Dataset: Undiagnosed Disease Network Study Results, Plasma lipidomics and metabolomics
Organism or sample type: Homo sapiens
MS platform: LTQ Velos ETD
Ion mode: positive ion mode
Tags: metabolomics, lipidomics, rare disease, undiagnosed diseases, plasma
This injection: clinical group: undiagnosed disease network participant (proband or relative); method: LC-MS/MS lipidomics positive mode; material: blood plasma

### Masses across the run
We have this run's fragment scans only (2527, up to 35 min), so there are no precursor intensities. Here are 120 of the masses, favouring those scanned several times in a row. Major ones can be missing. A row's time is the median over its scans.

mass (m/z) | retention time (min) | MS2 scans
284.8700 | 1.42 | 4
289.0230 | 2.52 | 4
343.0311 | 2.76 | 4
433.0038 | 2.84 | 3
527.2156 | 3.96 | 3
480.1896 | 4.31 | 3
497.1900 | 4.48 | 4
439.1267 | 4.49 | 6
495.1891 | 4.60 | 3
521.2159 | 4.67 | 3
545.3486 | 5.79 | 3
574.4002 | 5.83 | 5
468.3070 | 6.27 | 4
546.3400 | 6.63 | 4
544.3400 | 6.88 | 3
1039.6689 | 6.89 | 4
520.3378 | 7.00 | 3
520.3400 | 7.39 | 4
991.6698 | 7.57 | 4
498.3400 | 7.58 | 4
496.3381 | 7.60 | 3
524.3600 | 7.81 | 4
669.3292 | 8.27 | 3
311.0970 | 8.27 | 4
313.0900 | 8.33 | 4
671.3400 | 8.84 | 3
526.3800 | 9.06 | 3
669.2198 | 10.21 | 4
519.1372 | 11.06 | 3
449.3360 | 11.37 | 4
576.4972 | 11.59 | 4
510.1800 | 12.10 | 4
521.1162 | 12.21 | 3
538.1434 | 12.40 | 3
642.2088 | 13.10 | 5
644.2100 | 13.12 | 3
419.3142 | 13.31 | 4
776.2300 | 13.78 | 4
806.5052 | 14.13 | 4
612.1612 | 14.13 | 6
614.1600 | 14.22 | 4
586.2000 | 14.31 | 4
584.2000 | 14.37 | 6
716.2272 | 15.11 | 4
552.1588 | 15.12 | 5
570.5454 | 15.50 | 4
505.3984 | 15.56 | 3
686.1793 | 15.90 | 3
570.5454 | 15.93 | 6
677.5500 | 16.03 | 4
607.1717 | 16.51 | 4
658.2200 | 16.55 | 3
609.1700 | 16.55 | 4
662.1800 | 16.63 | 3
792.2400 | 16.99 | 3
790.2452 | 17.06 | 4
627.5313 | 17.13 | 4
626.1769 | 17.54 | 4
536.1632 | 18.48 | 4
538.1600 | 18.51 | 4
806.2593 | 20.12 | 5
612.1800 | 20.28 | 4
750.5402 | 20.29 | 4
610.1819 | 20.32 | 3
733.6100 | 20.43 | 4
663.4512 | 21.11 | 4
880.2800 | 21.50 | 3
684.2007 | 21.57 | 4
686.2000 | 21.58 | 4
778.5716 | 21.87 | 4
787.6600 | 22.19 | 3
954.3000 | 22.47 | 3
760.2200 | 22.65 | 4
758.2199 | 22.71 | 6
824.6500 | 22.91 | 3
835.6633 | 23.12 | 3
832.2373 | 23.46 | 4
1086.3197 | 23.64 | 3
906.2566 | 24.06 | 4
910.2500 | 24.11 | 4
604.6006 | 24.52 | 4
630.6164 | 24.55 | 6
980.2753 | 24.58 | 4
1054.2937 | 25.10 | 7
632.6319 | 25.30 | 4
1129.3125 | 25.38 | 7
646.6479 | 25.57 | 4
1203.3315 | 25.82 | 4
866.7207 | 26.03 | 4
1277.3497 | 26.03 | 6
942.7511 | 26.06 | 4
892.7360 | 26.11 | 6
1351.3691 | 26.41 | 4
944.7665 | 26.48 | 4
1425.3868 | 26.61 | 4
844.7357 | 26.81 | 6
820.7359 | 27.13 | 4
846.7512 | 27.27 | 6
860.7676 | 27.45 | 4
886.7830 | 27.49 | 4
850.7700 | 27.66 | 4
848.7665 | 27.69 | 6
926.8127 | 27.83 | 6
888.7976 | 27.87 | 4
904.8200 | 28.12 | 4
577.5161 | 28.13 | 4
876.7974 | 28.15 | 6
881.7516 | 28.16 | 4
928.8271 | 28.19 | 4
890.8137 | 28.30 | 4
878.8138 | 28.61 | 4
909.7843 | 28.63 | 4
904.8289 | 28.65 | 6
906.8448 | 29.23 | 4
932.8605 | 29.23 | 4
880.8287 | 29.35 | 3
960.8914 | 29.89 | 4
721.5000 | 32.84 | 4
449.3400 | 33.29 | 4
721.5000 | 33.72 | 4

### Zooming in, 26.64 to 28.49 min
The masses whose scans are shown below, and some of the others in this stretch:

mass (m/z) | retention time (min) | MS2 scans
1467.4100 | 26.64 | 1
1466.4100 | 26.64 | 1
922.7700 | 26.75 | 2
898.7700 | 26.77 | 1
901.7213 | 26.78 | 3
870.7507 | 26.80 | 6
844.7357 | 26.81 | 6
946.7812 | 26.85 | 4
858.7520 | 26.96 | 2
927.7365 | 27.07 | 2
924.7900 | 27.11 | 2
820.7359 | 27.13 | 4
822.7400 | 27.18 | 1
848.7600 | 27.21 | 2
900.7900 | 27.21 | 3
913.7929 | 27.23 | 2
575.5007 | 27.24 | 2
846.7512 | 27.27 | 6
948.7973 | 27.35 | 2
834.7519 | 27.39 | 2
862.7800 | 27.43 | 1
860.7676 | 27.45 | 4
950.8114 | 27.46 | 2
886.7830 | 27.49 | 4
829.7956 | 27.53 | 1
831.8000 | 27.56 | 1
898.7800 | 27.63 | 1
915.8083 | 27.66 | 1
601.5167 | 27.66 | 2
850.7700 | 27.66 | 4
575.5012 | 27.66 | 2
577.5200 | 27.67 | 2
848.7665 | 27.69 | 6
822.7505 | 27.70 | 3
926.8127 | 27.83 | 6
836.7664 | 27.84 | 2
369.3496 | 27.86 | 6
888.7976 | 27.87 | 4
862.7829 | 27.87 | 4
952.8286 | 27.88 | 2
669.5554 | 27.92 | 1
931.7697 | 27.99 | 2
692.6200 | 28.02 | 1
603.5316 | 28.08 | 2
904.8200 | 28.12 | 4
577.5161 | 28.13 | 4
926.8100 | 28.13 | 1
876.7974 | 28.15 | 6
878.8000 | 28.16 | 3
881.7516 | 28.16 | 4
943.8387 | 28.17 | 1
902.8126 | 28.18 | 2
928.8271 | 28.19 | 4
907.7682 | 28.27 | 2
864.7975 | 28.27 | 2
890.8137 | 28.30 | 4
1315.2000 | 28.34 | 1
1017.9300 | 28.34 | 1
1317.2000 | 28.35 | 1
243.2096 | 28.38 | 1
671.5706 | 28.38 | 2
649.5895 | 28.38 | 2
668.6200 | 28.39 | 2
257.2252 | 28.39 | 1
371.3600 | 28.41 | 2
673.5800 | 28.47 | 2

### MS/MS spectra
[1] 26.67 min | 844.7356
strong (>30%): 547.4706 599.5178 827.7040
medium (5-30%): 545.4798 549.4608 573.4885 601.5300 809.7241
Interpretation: [M+NH4]+ of TG 50:4, C53H94O6 (rule-based lipid annotation). Sum composition; the individual chains are not resolved.
Annotated peaks: 573.4885 C37H65O4+; 547.4706 C35H63O4+; 545.4798 C35H63NO3+•

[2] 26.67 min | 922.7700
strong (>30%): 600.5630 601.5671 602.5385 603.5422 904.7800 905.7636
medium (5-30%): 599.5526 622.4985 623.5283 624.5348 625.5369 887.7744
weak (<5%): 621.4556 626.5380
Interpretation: Best ion formula, uncertain: C59H102NO6+. What was isolated is the M+2 isotope of that ion. Estimated probability 0.77.

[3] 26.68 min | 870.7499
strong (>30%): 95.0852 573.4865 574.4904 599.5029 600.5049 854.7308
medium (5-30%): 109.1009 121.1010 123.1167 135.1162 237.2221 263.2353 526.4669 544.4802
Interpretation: Lipid: TG 52:5 (C55H96O6, [M+NH4]+).
Annotated peaks: 854.7308 C55H98O6+•; 599.5029 C39H67O4+; 573.4865 C37H65O4+; 263.2353 C18H31O+; 135.1162 C10H15+; 123.1167 C9H15+; 121.1010 C9H13+; 109.1009 C8H13+; 95.0852 C7H11+

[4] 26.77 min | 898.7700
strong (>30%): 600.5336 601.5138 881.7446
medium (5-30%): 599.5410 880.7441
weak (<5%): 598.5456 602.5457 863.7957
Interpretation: Best ion formula, uncertain: C57H102NO6+. What was isolated is the M+2 isotope of that ion. Estimated probability 0.75.

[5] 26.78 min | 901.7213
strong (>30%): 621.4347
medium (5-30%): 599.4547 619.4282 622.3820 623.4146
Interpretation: The ion is C57H98NaO6+. A better scan would help confirm this. Much of the strong signal is not assigned to this ion.

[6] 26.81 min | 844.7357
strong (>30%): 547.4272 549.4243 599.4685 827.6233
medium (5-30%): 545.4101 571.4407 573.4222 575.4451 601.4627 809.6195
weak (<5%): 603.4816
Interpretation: The ion is C53H98NO6+. A better scan would help confirm this. Much of the strong signal is not assigned to this ion.

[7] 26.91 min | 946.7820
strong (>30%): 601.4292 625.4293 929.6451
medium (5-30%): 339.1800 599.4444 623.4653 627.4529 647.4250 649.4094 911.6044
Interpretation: The ion is C61H104NO6+. A better scan would help confirm this.

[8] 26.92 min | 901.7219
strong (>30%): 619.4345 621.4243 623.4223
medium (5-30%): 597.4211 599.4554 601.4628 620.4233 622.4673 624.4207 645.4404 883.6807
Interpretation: The ion is C57H98NaO6+. A better scan would help confirm this.

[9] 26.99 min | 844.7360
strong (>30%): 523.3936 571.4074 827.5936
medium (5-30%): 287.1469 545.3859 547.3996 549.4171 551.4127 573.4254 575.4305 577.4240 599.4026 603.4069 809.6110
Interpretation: Best ion formula, uncertain: C53H98NO6+. Much of the strong signal is not assigned to this ion.

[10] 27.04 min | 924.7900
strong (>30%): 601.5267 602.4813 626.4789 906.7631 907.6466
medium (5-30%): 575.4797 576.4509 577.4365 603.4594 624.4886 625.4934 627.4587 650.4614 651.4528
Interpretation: Best ion formula, uncertain: C59H104NO6+. What was isolated is the M+2 isotope of that ion. Estimated probability 0.88.

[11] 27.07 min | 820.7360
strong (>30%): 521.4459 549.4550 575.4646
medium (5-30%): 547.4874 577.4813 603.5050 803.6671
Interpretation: The ion is C51H98NO6+. A better scan would help confirm this.

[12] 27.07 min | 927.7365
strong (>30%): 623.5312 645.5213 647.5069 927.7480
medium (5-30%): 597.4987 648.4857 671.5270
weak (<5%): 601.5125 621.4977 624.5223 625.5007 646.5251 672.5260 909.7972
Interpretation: The ion is C59H100NaO6+. A better scan would help confirm this.

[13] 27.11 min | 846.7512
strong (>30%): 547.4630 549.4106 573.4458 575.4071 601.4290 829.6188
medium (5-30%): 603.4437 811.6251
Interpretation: The ion is C53H100NO6+. Much of the strong signal is not assigned to this ion.

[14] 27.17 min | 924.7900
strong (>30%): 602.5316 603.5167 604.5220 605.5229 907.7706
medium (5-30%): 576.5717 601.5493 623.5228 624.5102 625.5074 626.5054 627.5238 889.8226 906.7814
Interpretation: The ion is C59H104NO6+. What was isolated is the M+2 isotope of that ion.

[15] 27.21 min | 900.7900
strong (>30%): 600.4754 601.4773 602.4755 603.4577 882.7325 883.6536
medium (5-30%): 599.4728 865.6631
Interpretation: Best ion formula, uncertain: C57H104NO6+. What was isolated is the M+2 isotope of that ion.

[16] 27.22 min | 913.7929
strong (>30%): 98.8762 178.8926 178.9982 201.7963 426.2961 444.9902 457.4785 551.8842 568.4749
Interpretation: Best ion formula, uncertain: C57H105N2O6+. This ion alone may not settle the call.

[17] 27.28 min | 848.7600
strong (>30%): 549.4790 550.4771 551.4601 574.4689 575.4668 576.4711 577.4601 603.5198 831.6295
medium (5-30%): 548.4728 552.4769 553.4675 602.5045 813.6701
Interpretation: Best ion formula, uncertain: C53H100NO6+. What was isolated is the M+2 isotope of that ion.

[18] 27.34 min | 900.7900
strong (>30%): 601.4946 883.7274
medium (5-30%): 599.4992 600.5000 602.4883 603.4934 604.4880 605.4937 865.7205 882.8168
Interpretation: The ion is C57H104NO6+. What was isolated is the M+2 isotope of that ion.

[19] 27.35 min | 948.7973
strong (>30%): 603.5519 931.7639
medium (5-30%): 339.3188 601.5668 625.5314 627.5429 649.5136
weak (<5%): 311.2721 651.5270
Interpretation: Best ion formula, uncertain: C61H106NO6+.
Annotated peaks: 603.5519 C36H75O6+; 601.5668 C44H73+; 311.2721 C23H35+

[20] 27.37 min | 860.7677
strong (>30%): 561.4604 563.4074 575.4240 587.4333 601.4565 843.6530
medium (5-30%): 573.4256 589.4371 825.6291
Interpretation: Best ion formula, uncertain: C54H102NO6+. Much of the strong signal is not assigned to this ion.

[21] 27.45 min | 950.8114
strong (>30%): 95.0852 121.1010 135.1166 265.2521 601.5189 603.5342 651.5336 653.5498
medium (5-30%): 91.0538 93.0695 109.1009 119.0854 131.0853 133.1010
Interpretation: triacylglycerol; TG 58:7; C61H104O6; [M+NH4]+.
Annotated peaks: 653.5498 C43H73O4+; 651.5336 C43H71O4+; 603.5342 C39H71O4+; 601.5189 C39H69O4+; 265.2521 C18H33O+; 135.1166 C10H15+; 133.1010 C10H13+; 131.0853 C10H11+; 121.1010 C9H13+; 119.0854 C9H11+; 109.1009 C8H13+; 95.0852 C7H11+; 93.0695 C7H9+; 91.0538 C7H7+

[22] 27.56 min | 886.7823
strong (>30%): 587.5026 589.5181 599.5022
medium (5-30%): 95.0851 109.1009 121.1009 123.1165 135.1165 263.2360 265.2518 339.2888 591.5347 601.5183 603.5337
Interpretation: Level 3: TG 53:4 | C56H100O6 | [M+NH4]+.
Annotated peaks: 603.5337 C39H71O4+; 601.5183 C39H69O4+; 599.5022 C39H67O4+; 591.5347 C38H71O4+; 589.5181 C38H69O4+; 587.5026 C38H67O4+; 339.2888 C21H39O3+; 265.2518 C18H33O+; 263.2360 C18H31O+; 135.1165 C10H15+; 123.1165 C9H15+; 121.1009 C9H13+; 109.1009 C8H13+; 95.0851 C7H11+

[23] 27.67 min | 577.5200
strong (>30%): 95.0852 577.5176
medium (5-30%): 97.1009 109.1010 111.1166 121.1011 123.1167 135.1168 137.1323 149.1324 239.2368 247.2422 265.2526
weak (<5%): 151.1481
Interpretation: The ion is C37H69O4+. Estimated probability 1.00. Class: Glycerolipids.
Annotated peaks: 577.5176 C37H69O4+ (precursor); 265.2526 C18H33O+; 247.2422 C18H31+; 239.2368 C16H31O+; 151.1481 C11H19+; 149.1324 C11H17+; 137.1323 C10H17+; 135.1168 C10H15+; 123.1167 C9H15+; 121.1011 C9H13+; 111.1166 C8H15+; 109.1010 C8H13+; 97.1009 C7H13+; 95.0852 C7H11+

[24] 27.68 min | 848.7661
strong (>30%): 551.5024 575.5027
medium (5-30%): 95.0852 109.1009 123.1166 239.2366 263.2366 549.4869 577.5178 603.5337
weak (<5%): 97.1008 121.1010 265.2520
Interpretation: Level 3: TG 50:2 | C53H98O6 | [M+NH4]+.
Annotated peaks: 603.5337 C39H71O4+; 577.5178 C37H69O4+; 575.5027 C37H67O4+; 551.5024 C35H67O4+; 549.4869 C35H65O4+; 265.2520 C18H33O+; 263.2366 C18H31O+; 239.2366 C16H31O+; 123.1166 C9H15+; 121.1010 C9H13+; 109.1009 C8H13+; 97.1008 C7H13+; 95.0852 C7H11+

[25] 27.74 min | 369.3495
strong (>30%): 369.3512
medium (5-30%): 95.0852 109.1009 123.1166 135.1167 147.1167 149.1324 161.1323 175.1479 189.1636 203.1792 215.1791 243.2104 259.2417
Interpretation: The ion is C27H45+. Estimated probability 1.00. Class: Steroids and steroid derivatives.
Annotated peaks: 369.3512 C27H45+ (precursor); 259.2417 C19H31+ loss of C8H14; 243.2104 C18H27+ loss of C9H18; 215.1791 C16H23+ loss of C11H22; 203.1792 C15H23+ loss of C12H22; 189.1636 C14H21+ loss of C13H24; 175.1479 C13H19+ loss of C14H26; 161.1323 C12H17+; 149.1324 C11H17+; 147.1167 C11H15+; 135.1167 C10H15+; 123.1166 C9H15+; 109.1009 C8H13+; 95.0852 C7H11+

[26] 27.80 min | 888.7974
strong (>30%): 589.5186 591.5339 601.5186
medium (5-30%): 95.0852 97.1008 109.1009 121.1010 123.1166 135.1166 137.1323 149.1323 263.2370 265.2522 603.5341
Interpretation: Level 3: TG 53:3 | C56H102O6 | [M+NH4]+.
Annotated peaks: 603.5341 C39H71O4+; 601.5186 C39H69O4+; 591.5339 C38H71O4+; 589.5186 C38H69O4+; 265.2522 C18H33O+; 263.2370 C18H31O+; 149.1323 C11H17+; 137.1323 C10H17+; 135.1166 C10H15+; 123.1166 C9H15+; 121.1010 C9H13+; 109.1009 C8H13+; 97.1008 C7H13+; 95.0852 C7H11+

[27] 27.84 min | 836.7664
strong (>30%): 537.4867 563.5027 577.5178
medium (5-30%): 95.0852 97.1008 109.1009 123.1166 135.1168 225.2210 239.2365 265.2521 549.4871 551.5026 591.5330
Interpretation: Lipid: TG 49:1 (C52H98O6, [M+NH4]+). Sum composition; the individual chains are not resolved.
Annotated peaks: 591.5330 C38H71O4+; 577.5178 C37H69O4+; 563.5027 C36H67O4+; 551.5026 C35H67O4+; 549.4871 C35H65O4+; 537.4867 C34H65O4+; 265.2521 C18H33O+; 239.2365 C16H31O+; 225.2210 C15H29O+; 135.1168 C10H15+; 123.1166 C9H15+; 109.1009 C8H13+; 97.1008 C7H13+; 95.0852 C7H11+

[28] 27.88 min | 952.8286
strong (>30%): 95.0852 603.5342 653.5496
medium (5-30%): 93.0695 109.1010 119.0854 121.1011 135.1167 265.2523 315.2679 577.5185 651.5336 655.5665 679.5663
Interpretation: triacylglycerol; TG 58:6; C61H106O6; [M+NH4]+.
Annotated peaks: 679.5663 C45H75O4+; 655.5665 C43H75O4+; 653.5496 C43H73O4+; 651.5336 C43H71O4+; 603.5342 C39H71O4+; 577.5185 C37H69O4+; 315.2679 C22H35O+; 265.2523 C18H33O+; 135.1167 C10H15+; 121.1011 C9H13+; 119.0854 C9H11+; 109.1010 C8H13+; 95.0852 C7H11+; 93.0695 C7H9+

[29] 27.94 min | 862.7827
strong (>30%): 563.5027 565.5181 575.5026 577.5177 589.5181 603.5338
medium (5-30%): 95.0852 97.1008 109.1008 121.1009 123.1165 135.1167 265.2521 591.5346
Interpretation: Level 3: TG 51:2 | C54H100O6 | [M+NH4]+.
Annotated peaks: 603.5338 C39H71O4+; 591.5346 C38H71O4+; 589.5181 C38H69O4+; 577.5177 C37H69O4+; 575.5026 C37H67O4+; 565.5181 C36H69O4+; 563.5027 C36H67O4+; 265.2521 C18H33O+; 135.1167 C10H15+; 123.1165 C9H15+; 121.1009 C9H13+; 109.1008 C8H13+; 97.1008 C7H13+; 95.0852 C7H11+

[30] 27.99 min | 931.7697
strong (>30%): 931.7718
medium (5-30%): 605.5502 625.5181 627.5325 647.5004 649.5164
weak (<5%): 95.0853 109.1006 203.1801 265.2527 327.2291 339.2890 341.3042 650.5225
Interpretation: Ion C59H104NaO6+, likely [M+Na]+ of C59H104O6; structure open. Estimated probability 0.99. Class: Glycerolipids.
Annotated peaks: 931.7718 C59H104NaO6+ (precursor); 647.5004 C41H68NaO4+; 605.5502 C39H73O4+; 341.3042 C21H41O3+; 339.2890 C21H39O3+; 327.2291 C20H32NaO2+; 265.2527 C18H33O+; 109.1006 C8H13+; 95.0853 C7H11+

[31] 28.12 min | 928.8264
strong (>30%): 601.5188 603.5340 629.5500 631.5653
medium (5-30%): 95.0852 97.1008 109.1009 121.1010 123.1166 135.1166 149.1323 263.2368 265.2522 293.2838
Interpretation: triacylglycerol; TG 56:4; C59H106O6; [M+NH4]+.
Annotated peaks: 631.5653 C41H75O4+; 629.5500 C41H73O4+; 603.5340 C39H71O4+; 601.5188 C39H69O4+; 293.2838 C20H37O+; 265.2522 C18H33O+; 263.2368 C18H31O+; 149.1323 C11H17+; 135.1166 C10H15+; 123.1166 C9H15+; 121.1010 C9H13+; 109.1009 C8H13+; 97.1008 C7H13+; 95.0852 C7H11+

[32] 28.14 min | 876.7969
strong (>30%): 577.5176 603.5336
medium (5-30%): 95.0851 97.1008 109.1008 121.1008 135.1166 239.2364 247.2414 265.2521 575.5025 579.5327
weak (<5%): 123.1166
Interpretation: [M+NH4]+ of TG 52:2, C55H102O6 (rule-based lipid annotation). Sum composition; the individual chains are not resolved.
Annotated peaks: 603.5336 C39H71O4+; 579.5327 C37H71O4+; 577.5176 C37H69O4+; 575.5025 C37H67O4+; 265.2521 C18H33O+; 247.2414 C18H31+; 239.2364 C16H31O+; 135.1166 C10H15+; 123.1166 C9H15+; 121.1008 C9H13+; 109.1008 C8H13+; 97.1008 C7H13+; 95.0851 C7H11+

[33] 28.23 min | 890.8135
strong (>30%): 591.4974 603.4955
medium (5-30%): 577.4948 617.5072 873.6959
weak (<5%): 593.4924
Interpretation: Best ion formula, uncertain: C56H108NO6+.
Annotated peaks: 591.4974 C37H67O5+

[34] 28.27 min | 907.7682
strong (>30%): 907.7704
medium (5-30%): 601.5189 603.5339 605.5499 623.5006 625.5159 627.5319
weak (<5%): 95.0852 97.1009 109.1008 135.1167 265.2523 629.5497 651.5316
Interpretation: Ion C57H104NaO6+, likely [M+Na]+ of C57H104O6; structure open. Estimated probability 0.98. Class: Glycerolipids.
Annotated peaks: 907.7704 C57H104NaO6+ (precursor); 651.5316 C41H72NaO4+; 629.5497 C41H73O4+; 623.5006 C39H68NaO4+; 605.5499 C39H73O4+; 601.5189 C39H69O4+; 265.2523 C18H33O+; 135.1167 C10H15+; 109.1008 C8H13+; 97.1009 C7H13+; 95.0852 C7H11+

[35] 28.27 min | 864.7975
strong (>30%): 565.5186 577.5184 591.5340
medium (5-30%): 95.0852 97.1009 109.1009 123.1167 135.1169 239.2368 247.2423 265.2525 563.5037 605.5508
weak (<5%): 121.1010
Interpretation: Lipid: TG 51:1 (C54H102O6, [M+NH4]+).
Annotated peaks: 605.5508 C39H73O4+; 591.5340 C38H71O4+; 577.5184 C37H69O4+; 565.5186 C36H69O4+; 563.5037 C36H67O4+; 265.2525 C18H33O+; 247.2423 C18H31+; 239.2368 C16H31O+; 135.1169 C10H15+; 123.1167 C9H15+; 121.1010 C9H13+; 109.1009 C8H13+; 97.1009 C7H13+; 95.0852 C7H11+

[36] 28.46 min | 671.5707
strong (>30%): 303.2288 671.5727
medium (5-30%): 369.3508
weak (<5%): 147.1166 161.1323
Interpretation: Tentative: CE 18:2 (C45H76O2, [M+Na]+). Class: cholesteryl ester.
Annotated peaks: 671.5727 C45H76NaO2+ (precursor); 369.3508 C27H45+; 303.2288 C18H32NaO2+; 161.1323 C12H17+

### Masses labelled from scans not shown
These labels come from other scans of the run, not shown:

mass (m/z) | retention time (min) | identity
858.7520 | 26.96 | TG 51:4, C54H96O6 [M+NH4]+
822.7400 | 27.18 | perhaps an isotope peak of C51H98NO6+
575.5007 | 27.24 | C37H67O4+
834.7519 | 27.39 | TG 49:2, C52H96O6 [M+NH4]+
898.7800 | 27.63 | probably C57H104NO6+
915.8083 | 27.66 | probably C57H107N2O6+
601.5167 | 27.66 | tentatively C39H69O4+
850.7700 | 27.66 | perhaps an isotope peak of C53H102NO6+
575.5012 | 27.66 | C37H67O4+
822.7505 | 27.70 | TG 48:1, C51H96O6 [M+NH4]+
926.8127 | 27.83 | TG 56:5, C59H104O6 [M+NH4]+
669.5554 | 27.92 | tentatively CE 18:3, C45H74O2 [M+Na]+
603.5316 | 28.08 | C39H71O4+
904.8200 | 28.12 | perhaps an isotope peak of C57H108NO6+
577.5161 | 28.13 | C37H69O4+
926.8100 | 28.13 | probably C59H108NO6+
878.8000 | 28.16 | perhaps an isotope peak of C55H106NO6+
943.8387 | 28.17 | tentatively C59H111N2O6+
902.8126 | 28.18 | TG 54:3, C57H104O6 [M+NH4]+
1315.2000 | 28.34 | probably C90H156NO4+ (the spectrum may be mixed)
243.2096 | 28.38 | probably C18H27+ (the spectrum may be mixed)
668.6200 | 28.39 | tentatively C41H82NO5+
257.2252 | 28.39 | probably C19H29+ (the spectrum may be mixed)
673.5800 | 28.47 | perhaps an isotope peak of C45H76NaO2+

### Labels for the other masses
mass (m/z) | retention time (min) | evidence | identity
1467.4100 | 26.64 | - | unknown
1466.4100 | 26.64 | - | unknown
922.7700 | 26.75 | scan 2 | perhaps an isotope peak of C59H102NO6+
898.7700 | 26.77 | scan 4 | perhaps an isotope peak of C57H102NO6+
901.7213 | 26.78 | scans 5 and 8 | probably C57H98NaO6+ (the spectrum may be mixed)
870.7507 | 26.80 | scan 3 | TG 52:5, C55H96O6 [M+NH4]+
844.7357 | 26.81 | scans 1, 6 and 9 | TG 50:4, C53H94O6 [M+NH4]+
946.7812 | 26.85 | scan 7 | probably C61H104NO6+
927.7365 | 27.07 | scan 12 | probably C59H100NaO6+
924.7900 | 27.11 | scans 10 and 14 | perhaps an isotope peak of C59H104NO6+
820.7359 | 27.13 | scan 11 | probably C51H98NO6+
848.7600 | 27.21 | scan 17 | perhaps an isotope peak of C53H100NO6+
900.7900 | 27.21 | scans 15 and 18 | perhaps an isotope peak of C57H104NO6+
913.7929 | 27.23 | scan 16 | tentatively C57H105N2O6+
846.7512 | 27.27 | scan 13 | probably C53H100NO6+ (the spectrum may be mixed)
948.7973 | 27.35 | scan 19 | tentatively C61H106NO6+
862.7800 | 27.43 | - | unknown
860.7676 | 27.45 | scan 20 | tentatively C54H102NO6+ (the spectrum may be mixed)
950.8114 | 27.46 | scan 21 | TG 58:7, C61H104O6 [M+NH4]+
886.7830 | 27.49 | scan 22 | TG 53:4, C56H100O6 [M+NH4]+
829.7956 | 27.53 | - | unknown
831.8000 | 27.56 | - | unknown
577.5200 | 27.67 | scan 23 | C37H69O4+
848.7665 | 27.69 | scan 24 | TG 50:2, C53H98O6 [M+NH4]+
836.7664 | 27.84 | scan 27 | TG 49:1, C52H98O6 [M+NH4]+
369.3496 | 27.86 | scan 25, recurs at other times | C27H45+ (perhaps background, or a peak's tail)
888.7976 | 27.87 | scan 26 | TG 53:3, C56H102O6 [M+NH4]+
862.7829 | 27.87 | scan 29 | TG 51:2, C54H100O6 [M+NH4]+
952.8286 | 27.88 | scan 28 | TG 58:6, C61H106O6 [M+NH4]+
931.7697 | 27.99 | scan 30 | probably C59H104O6 [M+Na]+
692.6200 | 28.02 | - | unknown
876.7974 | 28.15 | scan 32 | TG 52:2, C55H102O6 [M+NH4]+
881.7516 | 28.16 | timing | probably [M+Na]+ of the molecule that gives 876.7974 (TG 52:2)
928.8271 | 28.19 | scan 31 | TG 56:4, C59H106O6 [M+NH4]+
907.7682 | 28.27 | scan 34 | probably C57H104O6 [M+Na]+
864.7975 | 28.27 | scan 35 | TG 51:1, C54H102O6 [M+NH4]+
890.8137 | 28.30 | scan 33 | tentatively C56H108NO6+
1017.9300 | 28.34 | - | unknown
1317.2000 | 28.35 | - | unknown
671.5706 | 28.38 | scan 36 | tentatively CE 18:2 or an isomer, C45H76O2 [M+Na]+
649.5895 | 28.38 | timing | probably [M+H]+ of the molecule that gives 671.5706 (tentatively CE 18:2 or an isomer)
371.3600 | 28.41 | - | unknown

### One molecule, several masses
- At 28.15 min, 2 masses probably come from one molecule, TG 52:2 (C55H102O6): 876.7974 [M+NH4]+ and 881.7516 [M+Na]+.
- At 28.38 min, 2 masses probably come from one molecule, tentatively CE 18:2 or an isomer (C45H76O2): 671.5706 [M+Na]+ and 649.5895 [M+H]+.